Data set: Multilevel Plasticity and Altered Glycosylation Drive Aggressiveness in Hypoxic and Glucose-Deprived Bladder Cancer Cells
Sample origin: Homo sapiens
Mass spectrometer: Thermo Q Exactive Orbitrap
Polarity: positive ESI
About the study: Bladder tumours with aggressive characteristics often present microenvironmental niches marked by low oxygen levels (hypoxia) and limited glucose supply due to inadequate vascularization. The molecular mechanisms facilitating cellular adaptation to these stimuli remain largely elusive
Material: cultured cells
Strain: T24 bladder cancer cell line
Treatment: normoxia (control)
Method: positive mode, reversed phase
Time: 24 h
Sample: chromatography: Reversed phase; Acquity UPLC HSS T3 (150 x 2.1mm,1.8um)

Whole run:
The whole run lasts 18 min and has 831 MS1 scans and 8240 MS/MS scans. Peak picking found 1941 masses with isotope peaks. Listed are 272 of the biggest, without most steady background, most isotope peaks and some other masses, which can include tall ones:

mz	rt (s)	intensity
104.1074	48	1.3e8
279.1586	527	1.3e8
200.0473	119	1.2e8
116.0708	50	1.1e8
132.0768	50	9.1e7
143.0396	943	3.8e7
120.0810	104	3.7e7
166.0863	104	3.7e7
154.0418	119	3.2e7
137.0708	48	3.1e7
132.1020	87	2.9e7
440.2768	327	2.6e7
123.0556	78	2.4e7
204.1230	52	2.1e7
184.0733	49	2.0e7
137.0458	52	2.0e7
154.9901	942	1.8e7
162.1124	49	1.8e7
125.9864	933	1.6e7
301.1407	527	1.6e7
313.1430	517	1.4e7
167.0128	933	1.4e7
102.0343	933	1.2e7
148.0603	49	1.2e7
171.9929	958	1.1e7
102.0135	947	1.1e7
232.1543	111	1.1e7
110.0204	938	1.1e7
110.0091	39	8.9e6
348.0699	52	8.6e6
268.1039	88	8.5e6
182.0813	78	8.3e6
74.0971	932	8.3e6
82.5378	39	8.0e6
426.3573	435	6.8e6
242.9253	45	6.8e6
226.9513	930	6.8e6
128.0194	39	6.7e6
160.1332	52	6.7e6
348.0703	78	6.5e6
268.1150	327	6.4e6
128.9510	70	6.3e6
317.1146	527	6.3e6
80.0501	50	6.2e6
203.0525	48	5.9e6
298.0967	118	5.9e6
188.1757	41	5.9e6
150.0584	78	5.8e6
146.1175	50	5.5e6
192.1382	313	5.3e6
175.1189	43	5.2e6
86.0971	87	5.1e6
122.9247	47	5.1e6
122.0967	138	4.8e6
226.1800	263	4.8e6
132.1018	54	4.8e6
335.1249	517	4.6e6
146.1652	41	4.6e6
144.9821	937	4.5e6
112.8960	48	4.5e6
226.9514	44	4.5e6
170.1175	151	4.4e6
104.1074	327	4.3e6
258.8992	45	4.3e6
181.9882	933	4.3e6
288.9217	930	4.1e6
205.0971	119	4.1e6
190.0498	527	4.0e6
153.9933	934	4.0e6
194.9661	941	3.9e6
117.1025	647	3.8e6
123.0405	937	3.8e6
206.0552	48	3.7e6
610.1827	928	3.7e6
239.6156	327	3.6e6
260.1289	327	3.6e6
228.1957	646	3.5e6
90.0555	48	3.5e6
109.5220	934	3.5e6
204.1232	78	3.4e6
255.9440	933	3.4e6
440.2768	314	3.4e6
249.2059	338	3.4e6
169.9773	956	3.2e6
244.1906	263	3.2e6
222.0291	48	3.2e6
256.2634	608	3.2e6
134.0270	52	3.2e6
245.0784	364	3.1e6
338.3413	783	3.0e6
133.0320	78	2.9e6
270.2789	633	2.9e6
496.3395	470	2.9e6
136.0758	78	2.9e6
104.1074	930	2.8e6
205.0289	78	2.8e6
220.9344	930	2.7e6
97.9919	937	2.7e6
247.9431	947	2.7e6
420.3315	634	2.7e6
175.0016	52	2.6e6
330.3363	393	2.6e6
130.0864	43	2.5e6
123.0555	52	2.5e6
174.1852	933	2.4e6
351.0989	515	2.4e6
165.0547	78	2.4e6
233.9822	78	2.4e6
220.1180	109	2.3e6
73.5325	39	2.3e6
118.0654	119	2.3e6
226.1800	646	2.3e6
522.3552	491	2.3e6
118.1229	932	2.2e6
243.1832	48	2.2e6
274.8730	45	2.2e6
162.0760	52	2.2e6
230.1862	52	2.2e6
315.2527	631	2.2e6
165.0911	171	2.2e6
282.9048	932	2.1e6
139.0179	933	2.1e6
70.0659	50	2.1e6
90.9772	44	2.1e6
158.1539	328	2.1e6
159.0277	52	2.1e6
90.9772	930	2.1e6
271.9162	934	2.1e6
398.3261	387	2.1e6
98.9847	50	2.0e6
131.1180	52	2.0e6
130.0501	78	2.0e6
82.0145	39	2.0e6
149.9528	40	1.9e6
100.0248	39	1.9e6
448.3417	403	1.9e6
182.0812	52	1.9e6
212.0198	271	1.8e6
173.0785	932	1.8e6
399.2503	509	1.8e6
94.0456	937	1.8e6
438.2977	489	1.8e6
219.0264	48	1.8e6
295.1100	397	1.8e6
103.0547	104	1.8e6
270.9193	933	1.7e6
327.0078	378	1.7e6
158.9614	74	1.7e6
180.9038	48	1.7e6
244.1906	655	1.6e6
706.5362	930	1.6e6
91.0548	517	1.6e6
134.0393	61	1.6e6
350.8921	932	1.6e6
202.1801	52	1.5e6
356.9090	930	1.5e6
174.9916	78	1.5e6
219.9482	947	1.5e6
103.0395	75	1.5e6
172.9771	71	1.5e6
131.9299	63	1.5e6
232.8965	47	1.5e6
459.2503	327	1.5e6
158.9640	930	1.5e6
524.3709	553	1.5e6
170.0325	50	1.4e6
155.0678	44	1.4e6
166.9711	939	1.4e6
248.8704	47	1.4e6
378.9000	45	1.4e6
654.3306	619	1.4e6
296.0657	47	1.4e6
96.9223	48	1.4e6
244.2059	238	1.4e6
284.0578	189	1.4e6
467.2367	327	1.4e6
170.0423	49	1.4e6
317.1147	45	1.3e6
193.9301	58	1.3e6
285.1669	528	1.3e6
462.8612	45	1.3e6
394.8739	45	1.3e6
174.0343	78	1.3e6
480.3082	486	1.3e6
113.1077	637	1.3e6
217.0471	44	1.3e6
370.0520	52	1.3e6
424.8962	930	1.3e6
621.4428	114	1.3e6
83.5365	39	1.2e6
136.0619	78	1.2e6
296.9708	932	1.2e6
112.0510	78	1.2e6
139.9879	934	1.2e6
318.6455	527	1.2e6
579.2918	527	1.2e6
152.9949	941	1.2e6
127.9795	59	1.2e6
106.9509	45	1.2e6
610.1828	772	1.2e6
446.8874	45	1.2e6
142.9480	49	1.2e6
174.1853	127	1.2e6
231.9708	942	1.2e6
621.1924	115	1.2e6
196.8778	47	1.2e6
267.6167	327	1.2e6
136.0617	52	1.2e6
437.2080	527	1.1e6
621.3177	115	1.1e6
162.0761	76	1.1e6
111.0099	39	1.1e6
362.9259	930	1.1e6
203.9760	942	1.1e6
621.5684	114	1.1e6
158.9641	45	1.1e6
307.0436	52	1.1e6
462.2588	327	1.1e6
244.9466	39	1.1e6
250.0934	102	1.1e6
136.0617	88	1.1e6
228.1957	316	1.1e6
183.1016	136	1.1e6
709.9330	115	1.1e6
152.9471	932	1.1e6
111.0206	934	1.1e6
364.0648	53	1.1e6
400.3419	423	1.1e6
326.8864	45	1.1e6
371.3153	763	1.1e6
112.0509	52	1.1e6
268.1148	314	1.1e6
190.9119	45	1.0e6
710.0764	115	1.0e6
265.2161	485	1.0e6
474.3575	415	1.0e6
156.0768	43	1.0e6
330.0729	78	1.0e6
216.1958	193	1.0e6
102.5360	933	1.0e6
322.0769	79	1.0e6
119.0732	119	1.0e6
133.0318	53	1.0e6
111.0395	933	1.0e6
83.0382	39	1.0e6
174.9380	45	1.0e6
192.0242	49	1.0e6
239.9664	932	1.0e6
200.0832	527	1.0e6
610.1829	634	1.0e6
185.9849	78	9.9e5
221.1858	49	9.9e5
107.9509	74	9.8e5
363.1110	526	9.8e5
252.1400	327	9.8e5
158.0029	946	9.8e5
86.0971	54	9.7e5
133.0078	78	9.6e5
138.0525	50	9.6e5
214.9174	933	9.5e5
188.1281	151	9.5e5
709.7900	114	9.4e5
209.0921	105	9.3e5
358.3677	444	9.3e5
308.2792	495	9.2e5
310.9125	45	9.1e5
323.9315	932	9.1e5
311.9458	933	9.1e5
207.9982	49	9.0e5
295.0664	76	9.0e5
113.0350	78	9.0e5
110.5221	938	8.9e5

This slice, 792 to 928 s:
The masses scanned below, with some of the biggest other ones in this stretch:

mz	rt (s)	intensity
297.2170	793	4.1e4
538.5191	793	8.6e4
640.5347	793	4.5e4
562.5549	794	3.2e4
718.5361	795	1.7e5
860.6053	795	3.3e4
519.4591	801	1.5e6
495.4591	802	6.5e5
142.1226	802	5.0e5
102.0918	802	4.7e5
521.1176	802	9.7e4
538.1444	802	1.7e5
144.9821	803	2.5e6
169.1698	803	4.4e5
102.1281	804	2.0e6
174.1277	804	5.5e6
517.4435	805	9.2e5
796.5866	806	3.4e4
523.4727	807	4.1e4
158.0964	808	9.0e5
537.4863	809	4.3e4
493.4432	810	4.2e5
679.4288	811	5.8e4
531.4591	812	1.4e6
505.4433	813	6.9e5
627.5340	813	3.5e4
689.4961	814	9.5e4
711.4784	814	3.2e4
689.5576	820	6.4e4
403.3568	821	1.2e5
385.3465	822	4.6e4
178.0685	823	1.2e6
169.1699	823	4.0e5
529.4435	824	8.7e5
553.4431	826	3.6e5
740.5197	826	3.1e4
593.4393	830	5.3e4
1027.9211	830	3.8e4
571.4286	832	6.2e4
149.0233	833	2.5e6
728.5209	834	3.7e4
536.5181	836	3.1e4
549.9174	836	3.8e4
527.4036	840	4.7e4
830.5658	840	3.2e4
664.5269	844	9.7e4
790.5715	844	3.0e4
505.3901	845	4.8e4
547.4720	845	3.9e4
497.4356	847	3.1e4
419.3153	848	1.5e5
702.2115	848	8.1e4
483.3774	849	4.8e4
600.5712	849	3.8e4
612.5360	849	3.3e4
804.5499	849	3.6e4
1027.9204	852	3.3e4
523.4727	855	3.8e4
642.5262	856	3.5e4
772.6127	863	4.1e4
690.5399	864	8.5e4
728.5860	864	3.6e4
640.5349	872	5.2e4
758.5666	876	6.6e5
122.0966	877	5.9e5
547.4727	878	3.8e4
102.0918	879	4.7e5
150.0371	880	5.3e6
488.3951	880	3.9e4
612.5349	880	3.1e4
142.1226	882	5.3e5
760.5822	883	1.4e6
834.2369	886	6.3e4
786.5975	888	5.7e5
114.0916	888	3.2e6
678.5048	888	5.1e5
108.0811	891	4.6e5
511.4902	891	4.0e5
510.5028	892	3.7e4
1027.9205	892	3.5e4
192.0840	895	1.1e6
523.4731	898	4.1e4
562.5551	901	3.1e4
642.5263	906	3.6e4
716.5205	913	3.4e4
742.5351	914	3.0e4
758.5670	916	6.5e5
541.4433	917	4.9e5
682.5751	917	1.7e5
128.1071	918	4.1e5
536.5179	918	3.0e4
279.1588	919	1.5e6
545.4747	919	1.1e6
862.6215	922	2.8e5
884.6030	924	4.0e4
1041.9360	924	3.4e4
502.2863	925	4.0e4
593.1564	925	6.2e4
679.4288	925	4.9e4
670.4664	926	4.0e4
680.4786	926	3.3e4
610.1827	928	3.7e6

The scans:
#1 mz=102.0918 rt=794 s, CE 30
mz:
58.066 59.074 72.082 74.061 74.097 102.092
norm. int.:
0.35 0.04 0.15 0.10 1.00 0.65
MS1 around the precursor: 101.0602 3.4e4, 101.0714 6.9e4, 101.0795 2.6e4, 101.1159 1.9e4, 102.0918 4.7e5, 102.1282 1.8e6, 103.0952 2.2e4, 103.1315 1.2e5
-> The ion is C5H12NO+.
Peaks: 58.066 C3H8N+; 72.082 C4H10N+; 74.061 C3H8NO+; 74.097 C4H12N+; 102.092 C5H12NO+ (precursor)

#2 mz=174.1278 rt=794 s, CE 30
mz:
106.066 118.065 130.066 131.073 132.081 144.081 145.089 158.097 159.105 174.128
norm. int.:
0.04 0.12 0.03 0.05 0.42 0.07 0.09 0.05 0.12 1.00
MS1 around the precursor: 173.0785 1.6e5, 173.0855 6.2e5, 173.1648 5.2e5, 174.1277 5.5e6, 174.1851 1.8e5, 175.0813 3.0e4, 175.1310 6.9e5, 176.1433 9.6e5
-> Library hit: 2,2,4-Trimethyl-1,2-dihydroquinoline; C12H15N; [M+H]+; CC1=CC(C)(C)Nc2ccccc21. Belongs to Organoheterocyclic compounds > Quinolines and derivatives.
Peaks: 106.066 C7H8N+; 118.065 C8H8N+; 130.066 C9H8N+; 131.073 C9H9N+•; 132.081 C9H10N+; 144.081 C10H10N+; 145.089 C10H11N+•; 158.097 C11H12N+; 159.105 C11H13N+•; 174.128 C12H16N+ (precursor)

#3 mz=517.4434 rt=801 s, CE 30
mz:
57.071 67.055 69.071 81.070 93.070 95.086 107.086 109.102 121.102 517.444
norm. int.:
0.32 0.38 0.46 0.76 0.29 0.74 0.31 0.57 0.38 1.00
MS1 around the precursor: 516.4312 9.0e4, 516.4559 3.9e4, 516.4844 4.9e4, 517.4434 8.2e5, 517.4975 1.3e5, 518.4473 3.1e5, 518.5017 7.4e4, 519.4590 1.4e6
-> Small ions: 121.102 C9H13+, 109.102 C8H13+, 107.086 C8H11+, 95.086 C7H11+, 93.070 C7H9+, 81.070 C6H9+, 69.071 C5H9+, 67.055 C5H7+, 57.071 C4H9+.

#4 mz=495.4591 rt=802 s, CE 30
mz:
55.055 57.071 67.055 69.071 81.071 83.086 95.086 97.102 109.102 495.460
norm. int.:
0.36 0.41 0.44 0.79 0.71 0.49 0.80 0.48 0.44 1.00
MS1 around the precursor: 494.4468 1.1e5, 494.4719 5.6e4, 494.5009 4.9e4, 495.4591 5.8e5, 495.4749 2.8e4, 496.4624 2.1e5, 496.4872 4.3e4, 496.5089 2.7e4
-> Ion formula probably C32H63OS+.
Peaks: 55.055 C4H7+; 57.071 C4H9+; 67.055 C5H7+; 69.071 C5H9+; 81.071 C6H9+; 83.086 C6H11+; 95.086 C7H11+; 97.102 C7H13+; 109.102 C8H13+; 495.460 C32H63OS+ (precursor)

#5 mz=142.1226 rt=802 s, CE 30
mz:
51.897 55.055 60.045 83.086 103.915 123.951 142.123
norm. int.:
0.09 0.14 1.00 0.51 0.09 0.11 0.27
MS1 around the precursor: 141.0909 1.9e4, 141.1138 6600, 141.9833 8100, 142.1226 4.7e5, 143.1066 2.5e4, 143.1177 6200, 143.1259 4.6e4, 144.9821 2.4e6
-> Likely formula C8H15NO ([M+H]+, ion C8H16NO+).
Candidates for C8H15NO [M+H]+, with the chance of each: N-Cyclohexylacetamide, CC(=O)NC1CCCCC1 (0.47); not listed (0.53)
Peaks: 55.055 C4H7+; 60.045 C2H6NO+; 83.086 C6H11+; 142.123 C8H16NO+ (precursor)

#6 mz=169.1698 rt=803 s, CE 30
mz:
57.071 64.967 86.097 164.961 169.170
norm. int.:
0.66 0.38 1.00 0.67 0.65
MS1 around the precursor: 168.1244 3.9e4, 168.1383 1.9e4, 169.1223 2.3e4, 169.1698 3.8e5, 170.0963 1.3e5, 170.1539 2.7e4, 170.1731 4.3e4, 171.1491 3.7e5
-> Likely formula C10H20N2 ([M+H]+, ion C10H21N2+).
Candidates for C10H20N2 [M+H]+, with the chance of each: 4-Piperidinopiperidine, C1CCN(C2CCNCC2)CC1 (0.26); 3-butyl-2-propan-2-yl-2,4-dihydroimidazole, CCCCN1CC=NC1C(C)C (0.04); not listed (0.70)
Peaks: 57.071 C4H9+; 86.097 C5H12N+; 169.170 C10H21N2+ (precursor)

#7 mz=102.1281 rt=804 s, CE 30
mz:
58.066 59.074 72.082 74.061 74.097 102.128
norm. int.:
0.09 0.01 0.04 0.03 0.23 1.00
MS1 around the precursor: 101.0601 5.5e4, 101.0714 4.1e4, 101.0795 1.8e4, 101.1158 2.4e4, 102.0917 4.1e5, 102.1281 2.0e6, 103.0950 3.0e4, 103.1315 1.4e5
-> [M+H]+ of C6H15N, probably Triethylamine, CCN(CC)CC. Class: Organonitrogen compounds.
Candidates for C6H15N [M+H]+, with the chance of each: Triethylamine, CCN(CC)CC (0.76); not listed (0.24)
Peaks: 58.066 C3H8N+; 72.082 C4H10N+; 74.097 C4H12N+; 102.128 C6H16N+ (precursor)

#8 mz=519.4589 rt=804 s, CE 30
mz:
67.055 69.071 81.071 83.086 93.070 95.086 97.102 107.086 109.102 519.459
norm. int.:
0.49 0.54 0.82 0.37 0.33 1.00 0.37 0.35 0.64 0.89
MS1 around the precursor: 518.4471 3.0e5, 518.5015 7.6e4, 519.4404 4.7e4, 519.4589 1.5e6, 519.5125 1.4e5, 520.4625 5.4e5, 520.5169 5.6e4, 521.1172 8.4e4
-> Small ions: 109.102 C8H13+, 107.086 C8H11+, 97.102 C7H13+, 95.086 C7H11+, 93.070 C7H9+, 83.086 C6H11+, 81.071 C6H9+, 69.071 C5H9+, 67.055 C5H7+. Tentative formulas, best first: C34H63OS+ 0.41.

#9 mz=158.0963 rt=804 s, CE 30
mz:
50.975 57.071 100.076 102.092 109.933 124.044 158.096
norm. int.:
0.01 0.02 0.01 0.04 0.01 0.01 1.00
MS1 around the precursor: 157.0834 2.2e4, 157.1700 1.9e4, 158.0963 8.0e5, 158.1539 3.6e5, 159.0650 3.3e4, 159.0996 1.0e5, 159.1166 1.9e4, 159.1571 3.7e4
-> Ion formula probably C11H12N+. A better scan would help confirm this.

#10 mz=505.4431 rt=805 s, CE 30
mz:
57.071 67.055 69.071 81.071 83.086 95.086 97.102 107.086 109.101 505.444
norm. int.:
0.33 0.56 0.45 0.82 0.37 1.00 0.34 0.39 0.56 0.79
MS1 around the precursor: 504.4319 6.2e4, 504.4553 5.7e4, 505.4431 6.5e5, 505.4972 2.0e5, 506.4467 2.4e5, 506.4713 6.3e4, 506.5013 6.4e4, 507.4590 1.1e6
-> Small ions: 109.101 C8H13+, 107.086 C8H11+, 97.102 C7H13+, 95.086 C7H11+, 83.086 C6H11+, 81.071 C6H9+, 69.071 C5H9+, 67.055 C5H7+, 57.071 C4H9+. Tentative formulas, best first: C33H61OS+ 0.44.

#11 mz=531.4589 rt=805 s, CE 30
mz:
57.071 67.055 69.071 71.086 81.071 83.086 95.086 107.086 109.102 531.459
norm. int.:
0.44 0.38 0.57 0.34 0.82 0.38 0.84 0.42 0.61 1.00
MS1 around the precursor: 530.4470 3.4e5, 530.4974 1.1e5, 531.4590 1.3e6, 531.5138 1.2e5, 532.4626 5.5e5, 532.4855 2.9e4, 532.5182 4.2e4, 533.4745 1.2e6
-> Small ions: 109.102 C8H13+, 107.086 C8H11+, 95.086 C7H11+, 83.086 C6H11+, 81.071 C6H9+, 71.086 C5H11+, 69.071 C5H9+, 67.055 C5H7+, 57.071 C4H9+.

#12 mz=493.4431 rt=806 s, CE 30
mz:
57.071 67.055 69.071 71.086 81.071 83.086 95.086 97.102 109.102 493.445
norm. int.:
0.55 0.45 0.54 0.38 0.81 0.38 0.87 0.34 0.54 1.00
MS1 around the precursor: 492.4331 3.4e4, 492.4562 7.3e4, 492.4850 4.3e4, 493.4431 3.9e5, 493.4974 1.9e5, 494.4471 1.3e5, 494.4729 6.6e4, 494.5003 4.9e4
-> Small ions: 109.102 C8H13+, 97.102 C7H13+, 95.086 C7H11+, 83.086 C6H11+, 81.071 C6H9+, 71.086 C5H11+, 69.071 C5H9+, 67.055 C5H7+, 57.071 C4H9+. Tentative formulas, best first: C32H61OS+ 0.48.

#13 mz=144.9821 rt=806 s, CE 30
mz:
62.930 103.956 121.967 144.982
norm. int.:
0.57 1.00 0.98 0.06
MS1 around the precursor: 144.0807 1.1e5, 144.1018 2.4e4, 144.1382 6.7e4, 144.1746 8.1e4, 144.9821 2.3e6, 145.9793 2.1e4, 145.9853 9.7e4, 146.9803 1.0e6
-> Reads as inorganic or metal-containing ion.

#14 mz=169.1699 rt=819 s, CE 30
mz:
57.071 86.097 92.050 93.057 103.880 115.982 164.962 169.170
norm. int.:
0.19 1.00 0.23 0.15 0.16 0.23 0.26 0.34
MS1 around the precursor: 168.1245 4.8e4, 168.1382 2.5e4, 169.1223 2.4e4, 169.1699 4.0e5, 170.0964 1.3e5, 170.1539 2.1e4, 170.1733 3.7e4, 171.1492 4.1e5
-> Likely formula C10H20N2 ([M+H]+, ion C10H21N2+).
Peaks: 57.071 C4H9+; 86.097 C5H12N+; 169.170 C10H21N2+ (precursor)

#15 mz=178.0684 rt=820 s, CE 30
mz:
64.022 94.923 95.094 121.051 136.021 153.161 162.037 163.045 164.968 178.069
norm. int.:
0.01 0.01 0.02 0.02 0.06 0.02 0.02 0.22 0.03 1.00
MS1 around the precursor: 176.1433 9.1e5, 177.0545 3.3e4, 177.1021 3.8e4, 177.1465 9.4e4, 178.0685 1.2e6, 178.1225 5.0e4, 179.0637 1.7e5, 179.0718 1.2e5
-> The ion is C10H12NS+. A better scan would help confirm this.
Candidates for C10H11NS [M+H]+, with the chance of each: 2-propan-2-yl-1,3-benzothiazole, CC(C)c1nc2ccccc2s1 (0.07); 2-propan-2-ylthieno[2,3-b]pyridine, CC(C)c1cc2cccnc2s1 (0.03); not listed (0.90)
Peaks: 64.022 CH6NS+; 136.021 C7H6NS+; 162.037 C9H8NS+; 163.045 C9H9NS+•; 178.069 C10H12NS+ (precursor)

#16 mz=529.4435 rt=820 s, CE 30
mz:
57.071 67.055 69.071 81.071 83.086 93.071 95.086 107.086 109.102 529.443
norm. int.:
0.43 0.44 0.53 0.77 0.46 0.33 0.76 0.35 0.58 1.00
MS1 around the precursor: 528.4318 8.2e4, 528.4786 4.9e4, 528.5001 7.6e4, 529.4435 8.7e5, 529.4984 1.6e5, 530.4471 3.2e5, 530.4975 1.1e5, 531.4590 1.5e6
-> Small ions: 109.102 C8H13+, 107.086 C8H11+, 95.086 C7H11+, 93.071 C7H9+, 83.086 C6H11+, 81.071 C6H9+, 69.071 C5H9+, 67.055 C5H7+, 57.071 C4H9+.

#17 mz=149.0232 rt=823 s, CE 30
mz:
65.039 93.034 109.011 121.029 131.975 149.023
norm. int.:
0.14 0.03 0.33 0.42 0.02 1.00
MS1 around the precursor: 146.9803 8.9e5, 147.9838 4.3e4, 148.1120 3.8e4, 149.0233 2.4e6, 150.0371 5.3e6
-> The ion is C8H5O3+. Possibly formed in the source.
Peaks: 65.039 C5H5+; 93.034 C6H5O+; 121.029 C7H5O2+; 149.023 C8H5O3+ (precursor)

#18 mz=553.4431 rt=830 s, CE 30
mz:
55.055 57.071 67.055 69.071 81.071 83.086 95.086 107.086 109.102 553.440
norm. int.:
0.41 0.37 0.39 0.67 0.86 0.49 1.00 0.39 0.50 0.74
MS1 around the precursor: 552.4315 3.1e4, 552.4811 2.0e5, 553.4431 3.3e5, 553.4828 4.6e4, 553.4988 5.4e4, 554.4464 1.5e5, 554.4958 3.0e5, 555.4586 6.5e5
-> Small ions: 109.102 C8H13+, 107.086 C8H11+, 95.086 C7H11+, 83.086 C6H11+, 81.071 C6H9+, 69.071 C5H9+, 67.055 C5H7+.

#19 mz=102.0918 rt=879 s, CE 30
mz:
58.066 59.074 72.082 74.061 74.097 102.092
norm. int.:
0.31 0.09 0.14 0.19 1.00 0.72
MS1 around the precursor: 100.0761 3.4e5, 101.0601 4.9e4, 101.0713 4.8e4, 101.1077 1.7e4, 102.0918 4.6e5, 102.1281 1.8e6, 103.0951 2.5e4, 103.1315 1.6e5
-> The ion is C5H12NO+.
Peaks: 58.066 C3H8N+; 72.082 C4H10N+; 74.061 C3H8NO+; 74.097 C4H12N+; 102.092 C5H12NO+ (precursor)

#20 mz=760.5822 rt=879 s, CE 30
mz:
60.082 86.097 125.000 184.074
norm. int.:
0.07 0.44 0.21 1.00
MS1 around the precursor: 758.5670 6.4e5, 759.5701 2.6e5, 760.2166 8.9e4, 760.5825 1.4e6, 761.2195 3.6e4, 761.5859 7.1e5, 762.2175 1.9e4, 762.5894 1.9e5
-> [M+H]+ of PC 34:1, C42H82NO8P (rule-based lipid annotation).
Peaks: 60.082 C3H10N+; 86.097 C5H12N+; 125.000 C2H6O4P+; 184.074 C5H15NO4P+

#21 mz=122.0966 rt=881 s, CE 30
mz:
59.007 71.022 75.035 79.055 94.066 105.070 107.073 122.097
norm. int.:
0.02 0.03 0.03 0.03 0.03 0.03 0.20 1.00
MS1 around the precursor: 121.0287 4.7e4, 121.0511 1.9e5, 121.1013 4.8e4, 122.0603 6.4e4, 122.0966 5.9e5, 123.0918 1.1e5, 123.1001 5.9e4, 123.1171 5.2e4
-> Likely formula C8H11N ([M+H]+, ion C8H12N+).
Peaks: 79.055 C6H7+; 94.066 C6H8N+; 105.070 C8H9+; 107.073 C7H9N+•; 122.097 C8H12N+ (precursor)

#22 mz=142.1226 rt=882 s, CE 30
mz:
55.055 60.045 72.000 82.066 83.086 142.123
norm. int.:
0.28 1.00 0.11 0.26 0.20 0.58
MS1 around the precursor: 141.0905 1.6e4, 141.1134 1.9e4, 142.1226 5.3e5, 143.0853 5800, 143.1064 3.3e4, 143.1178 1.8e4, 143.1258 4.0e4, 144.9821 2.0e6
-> Likely formula C8H15NO ([M+H]+, ion C8H16NO+).
Candidates for C8H15NO [M+H]+, with the chance of each: N-Cyclohexylacetamide, CC(=O)NC1CCCCC1 (0.18); N-cyclohexylethanimine oxide, CC=[N+]([O-])C1CCCCC1 (0.04); not listed (0.78)
Peaks: 55.055 C4H7+; 60.045 C2H6NO+; 82.066 C5H8N+; 83.086 C6H11+; 142.123 C8H16NO+ (precursor)

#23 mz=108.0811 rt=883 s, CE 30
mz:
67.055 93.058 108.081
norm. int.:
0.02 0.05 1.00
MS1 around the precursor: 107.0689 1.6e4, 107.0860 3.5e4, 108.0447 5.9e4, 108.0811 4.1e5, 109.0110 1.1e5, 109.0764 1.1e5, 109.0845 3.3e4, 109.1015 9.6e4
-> The ion is C7H10N+.
Peaks: 67.055 C5H7+; 93.058 C6H7N+•; 108.081 C7H10N+ (precursor)

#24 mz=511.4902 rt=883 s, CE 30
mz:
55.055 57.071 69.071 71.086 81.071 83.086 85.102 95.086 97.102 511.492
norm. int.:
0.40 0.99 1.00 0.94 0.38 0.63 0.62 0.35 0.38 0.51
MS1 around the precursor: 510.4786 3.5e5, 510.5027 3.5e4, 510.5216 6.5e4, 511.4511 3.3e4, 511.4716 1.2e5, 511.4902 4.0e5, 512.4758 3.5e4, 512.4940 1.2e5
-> Ion formula probably C33H67OS+.
Peaks: 55.055 C4H7+; 57.071 C4H9+; 69.071 C5H9+; 71.086 C5H11+; 81.071 C6H9+; 83.086 C6H11+; 85.102 C6H13+; 95.086 C7H11+; 97.102 C7H13+; 511.492 C33H67OS+ (precursor)

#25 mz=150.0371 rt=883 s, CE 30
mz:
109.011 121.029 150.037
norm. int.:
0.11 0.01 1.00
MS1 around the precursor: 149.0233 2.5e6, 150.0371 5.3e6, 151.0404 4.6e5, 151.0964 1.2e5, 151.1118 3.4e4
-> The ion is C8H8NS+. Class: Benzothiazoles.
Peaks: 109.011 C6H5S+; 150.037 C8H8NS+ (precursor)

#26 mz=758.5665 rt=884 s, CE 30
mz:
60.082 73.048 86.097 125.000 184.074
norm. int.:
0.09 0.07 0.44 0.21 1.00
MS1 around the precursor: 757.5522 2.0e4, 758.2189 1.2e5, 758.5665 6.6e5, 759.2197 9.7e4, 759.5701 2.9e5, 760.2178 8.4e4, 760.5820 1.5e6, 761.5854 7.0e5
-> Lipid: PC 34:2 (C42H80NO8P, [M+H]+). Sum composition; the individual chains are not resolved.
Peaks: 60.082 C3H10N+; 86.097 C5H12N+; 125.000 C2H6O4P+; 184.074 C5H15NO4P+

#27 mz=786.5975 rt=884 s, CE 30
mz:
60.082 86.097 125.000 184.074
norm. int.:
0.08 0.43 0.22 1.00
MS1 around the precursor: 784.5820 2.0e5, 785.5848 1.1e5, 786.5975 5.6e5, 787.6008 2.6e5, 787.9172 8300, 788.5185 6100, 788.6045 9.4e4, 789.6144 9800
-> Fragments are those of a phosphatidylcholine. Mass fits PC 36:2, C44H84NO8P, as [M+H]+.
Peaks: 60.082 C3H10N+; 86.097 C5H12N+; 125.000 C2H6O4P+; 184.074 C5H15NO4P+

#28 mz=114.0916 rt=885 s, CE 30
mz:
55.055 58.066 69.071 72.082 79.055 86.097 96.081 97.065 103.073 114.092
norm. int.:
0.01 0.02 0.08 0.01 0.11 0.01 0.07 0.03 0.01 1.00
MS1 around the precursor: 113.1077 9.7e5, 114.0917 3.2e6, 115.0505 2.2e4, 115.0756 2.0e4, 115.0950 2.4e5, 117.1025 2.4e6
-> The ion is C6H12NO+.
Peaks: 55.055 C4H7+; 58.066 C3H8N+; 69.071 C5H9+; 72.082 C4H10N+; 79.055 C6H7+; 86.097 C5H12N+; 96.081 C6H10N+; 97.065 C6H9O+; 114.092 C6H12NO+ (precursor)

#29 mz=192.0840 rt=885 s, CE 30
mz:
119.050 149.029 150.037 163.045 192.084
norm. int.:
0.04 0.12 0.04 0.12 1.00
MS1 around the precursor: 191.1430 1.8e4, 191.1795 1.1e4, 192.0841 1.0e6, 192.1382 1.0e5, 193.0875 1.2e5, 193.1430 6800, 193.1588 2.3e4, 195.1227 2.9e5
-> The ion is C11H14NS+.
Peaks: 149.029 C8H7NS+•; 150.037 C8H8NS+; 163.045 C9H9NS+•; 192.084 C11H14NS+ (precursor)

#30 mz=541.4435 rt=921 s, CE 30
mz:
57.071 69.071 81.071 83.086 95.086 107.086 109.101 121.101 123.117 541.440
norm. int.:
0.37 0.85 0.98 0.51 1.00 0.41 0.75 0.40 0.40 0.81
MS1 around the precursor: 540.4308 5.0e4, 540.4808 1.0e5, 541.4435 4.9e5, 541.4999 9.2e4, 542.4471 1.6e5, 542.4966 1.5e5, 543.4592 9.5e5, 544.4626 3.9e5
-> Small ions: 123.117 C9H15+, 121.101 C9H13+, 109.101 C8H13+, 107.086 C8H11+, 95.086 C7H11+, 83.086 C6H11+, 81.071 C6H9+, 69.071 C5H9+, 57.071 C4H9+.

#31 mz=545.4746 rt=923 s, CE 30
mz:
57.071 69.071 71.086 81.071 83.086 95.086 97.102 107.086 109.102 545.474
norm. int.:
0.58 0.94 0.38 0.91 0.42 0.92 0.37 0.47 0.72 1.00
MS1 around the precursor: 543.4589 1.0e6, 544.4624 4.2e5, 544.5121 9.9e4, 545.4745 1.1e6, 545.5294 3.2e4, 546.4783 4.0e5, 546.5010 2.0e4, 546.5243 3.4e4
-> Small ions: 109.102 C8H13+, 107.086 C8H11+, 97.102 C7H13+, 95.086 C7H11+, 83.086 C6H11+, 81.071 C6H9+, 71.086 C5H11+, 69.071 C5H9+, 57.071 C4H9+. Tentative formulas, best first: C36H65OS+ 0.29.

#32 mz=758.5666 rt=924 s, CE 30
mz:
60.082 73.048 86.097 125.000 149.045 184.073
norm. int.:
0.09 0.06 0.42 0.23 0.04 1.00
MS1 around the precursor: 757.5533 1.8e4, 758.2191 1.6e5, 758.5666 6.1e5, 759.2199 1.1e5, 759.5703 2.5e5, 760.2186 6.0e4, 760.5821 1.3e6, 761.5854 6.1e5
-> Lipid: PC 34:2 (C42H80NO8P, [M+H]+).
Peaks: 60.082 C3H10N+; 86.097 C5H12N+; 125.000 C2H6O4P+; 149.045 C5H9O5+; 184.073 C5H15NO4P+

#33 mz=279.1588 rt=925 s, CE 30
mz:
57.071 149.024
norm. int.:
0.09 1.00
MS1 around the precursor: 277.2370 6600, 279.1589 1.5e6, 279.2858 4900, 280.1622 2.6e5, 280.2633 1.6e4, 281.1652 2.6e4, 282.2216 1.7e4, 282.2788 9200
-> [M+H]+ of C16H22O4; a weak lead is Dibutyl phthalate, CCCCOC(=O)c1ccccc1C(=O)OCCCC or something close to it.
Peaks: 57.071 C4H9+; 149.024 C8H5O3+

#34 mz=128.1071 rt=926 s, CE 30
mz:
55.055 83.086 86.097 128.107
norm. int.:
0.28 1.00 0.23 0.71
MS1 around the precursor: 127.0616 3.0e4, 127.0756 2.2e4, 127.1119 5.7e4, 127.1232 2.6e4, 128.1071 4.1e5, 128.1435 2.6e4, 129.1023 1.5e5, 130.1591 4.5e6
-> [M+H]+ of C7H13NO, probably N-Cyclohexylformamide, O=CNC1CCCCC1.
Candidates for C7H13NO [M+H]+, with the chance of each: N-Cyclohexylformamide, O=CNC1CCCCC1 (0.75); not listed (0.25)
Peaks: 55.055 C4H7+; 83.086 C6H11+; 86.097 C5H12N+; 128.107 C7H14NO+ (precursor)

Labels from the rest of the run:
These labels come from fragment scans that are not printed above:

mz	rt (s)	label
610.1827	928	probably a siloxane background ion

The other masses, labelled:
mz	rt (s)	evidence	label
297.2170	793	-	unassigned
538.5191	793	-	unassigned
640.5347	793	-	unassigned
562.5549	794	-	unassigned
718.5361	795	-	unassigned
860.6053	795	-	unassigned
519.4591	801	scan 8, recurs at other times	unassigned (perhaps background, or a peak's tail)
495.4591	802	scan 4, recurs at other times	tentatively C32H63OS+ (perhaps background, or a peak's tail)
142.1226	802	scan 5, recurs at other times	probably C8H15NO [M+H]+ (perhaps background, or a peak's tail)
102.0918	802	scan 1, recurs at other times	C5H12NO+ (perhaps background, or a peak's tail)
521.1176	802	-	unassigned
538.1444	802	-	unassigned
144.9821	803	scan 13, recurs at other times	probably an inorganic or metal-containing ion (perhaps background, or a peak's tail)
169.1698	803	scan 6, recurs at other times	probably C10H20N2 [M+H]+ (perhaps background, or a peak's tail)
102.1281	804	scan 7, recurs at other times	likely Triethylamine, C6H15N [M+H]+, usually a lab contaminant (perhaps background, or a peak's tail)
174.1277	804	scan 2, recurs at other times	putatively 2,2,4-Trimethyl-1,2-dihydroquinoline, C12H15N [M+H]+, usually a lab contaminant (perhaps background, or a peak's tail)
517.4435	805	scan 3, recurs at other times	unassigned (perhaps background, or a peak's tail)
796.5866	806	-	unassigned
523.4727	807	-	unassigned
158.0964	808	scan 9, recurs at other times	tentatively C11H12N+ (perhaps background, or a peak's tail)
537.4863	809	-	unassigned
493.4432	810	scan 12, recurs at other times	unassigned (perhaps background, or a peak's tail)
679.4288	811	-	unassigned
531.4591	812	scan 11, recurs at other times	unassigned (perhaps background, or a peak's tail)
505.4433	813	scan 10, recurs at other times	unassigned (perhaps background, or a peak's tail)
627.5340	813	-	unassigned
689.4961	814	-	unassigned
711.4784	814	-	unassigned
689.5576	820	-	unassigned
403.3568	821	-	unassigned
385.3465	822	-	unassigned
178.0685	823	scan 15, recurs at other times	probably C10H12NS+ (perhaps background, or a peak's tail)
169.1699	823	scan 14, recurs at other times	probably C10H20N2 [M+H]+ (perhaps background, or a peak's tail)
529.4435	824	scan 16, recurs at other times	unassigned (perhaps background, or a peak's tail)
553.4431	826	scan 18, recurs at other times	unassigned (perhaps background, or a peak's tail)
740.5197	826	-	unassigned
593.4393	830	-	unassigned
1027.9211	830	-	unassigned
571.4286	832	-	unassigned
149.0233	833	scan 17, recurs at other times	C8H5O3+ (perhaps background, or a peak's tail)
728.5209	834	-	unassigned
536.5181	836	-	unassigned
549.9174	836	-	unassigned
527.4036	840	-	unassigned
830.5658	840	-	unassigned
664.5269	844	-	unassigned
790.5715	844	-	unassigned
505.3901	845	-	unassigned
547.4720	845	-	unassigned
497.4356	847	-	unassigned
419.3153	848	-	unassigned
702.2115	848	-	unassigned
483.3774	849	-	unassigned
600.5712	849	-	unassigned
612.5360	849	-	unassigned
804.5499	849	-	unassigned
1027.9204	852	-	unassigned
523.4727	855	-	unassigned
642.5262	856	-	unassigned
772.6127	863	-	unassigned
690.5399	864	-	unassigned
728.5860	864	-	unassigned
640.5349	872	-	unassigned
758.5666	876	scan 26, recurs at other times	PC 34:2, C42H80NO8P [M+H]+ (perhaps background, or a peak's tail)
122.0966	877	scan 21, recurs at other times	probably C8H11N [M+H]+ (perhaps background, or a peak's tail)
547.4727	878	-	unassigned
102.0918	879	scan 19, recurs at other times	C5H12NO+ (perhaps background, or a peak's tail)
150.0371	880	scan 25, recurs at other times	C8H8NS+ (perhaps background, or a peak's tail)
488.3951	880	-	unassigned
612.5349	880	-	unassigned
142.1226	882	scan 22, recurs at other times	probably C8H15NO [M+H]+ (perhaps background, or a peak's tail)
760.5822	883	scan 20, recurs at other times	PC 34:1, C42H82NO8P [M+H]+ (perhaps background, or a peak's tail)
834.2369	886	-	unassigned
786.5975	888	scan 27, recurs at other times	PC 36:2, C44H84NO8P [M+H]+ (perhaps background, or a peak's tail)
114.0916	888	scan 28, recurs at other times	C6H12NO+ (perhaps background, or a peak's tail)
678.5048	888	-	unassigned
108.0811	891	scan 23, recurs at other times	C7H10N+ (perhaps background, or a peak's tail)
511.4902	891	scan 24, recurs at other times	tentatively C33H67OS+ (perhaps background, or a peak's tail)
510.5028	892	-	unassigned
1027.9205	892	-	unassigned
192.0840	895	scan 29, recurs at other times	C11H14NS+ (perhaps background, or a peak's tail)
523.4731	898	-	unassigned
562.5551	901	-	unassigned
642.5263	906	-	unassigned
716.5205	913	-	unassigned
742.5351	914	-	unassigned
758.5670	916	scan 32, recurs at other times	PC 34:2, C42H80NO8P [M+H]+ (perhaps background, or a peak's tail)
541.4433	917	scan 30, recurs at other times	unassigned (perhaps background, or a peak's tail)
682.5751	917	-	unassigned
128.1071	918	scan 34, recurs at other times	likely N-Cyclohexylformamide, C7H13NO [M+H]+ (perhaps background, or a peak's tail)
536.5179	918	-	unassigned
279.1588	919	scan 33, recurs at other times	tentatively Dibutyl phthalate or an isomer, C16H22O4 [M+H]+, usually a lab contaminant (perhaps background, or a peak's tail)
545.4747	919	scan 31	unassigned
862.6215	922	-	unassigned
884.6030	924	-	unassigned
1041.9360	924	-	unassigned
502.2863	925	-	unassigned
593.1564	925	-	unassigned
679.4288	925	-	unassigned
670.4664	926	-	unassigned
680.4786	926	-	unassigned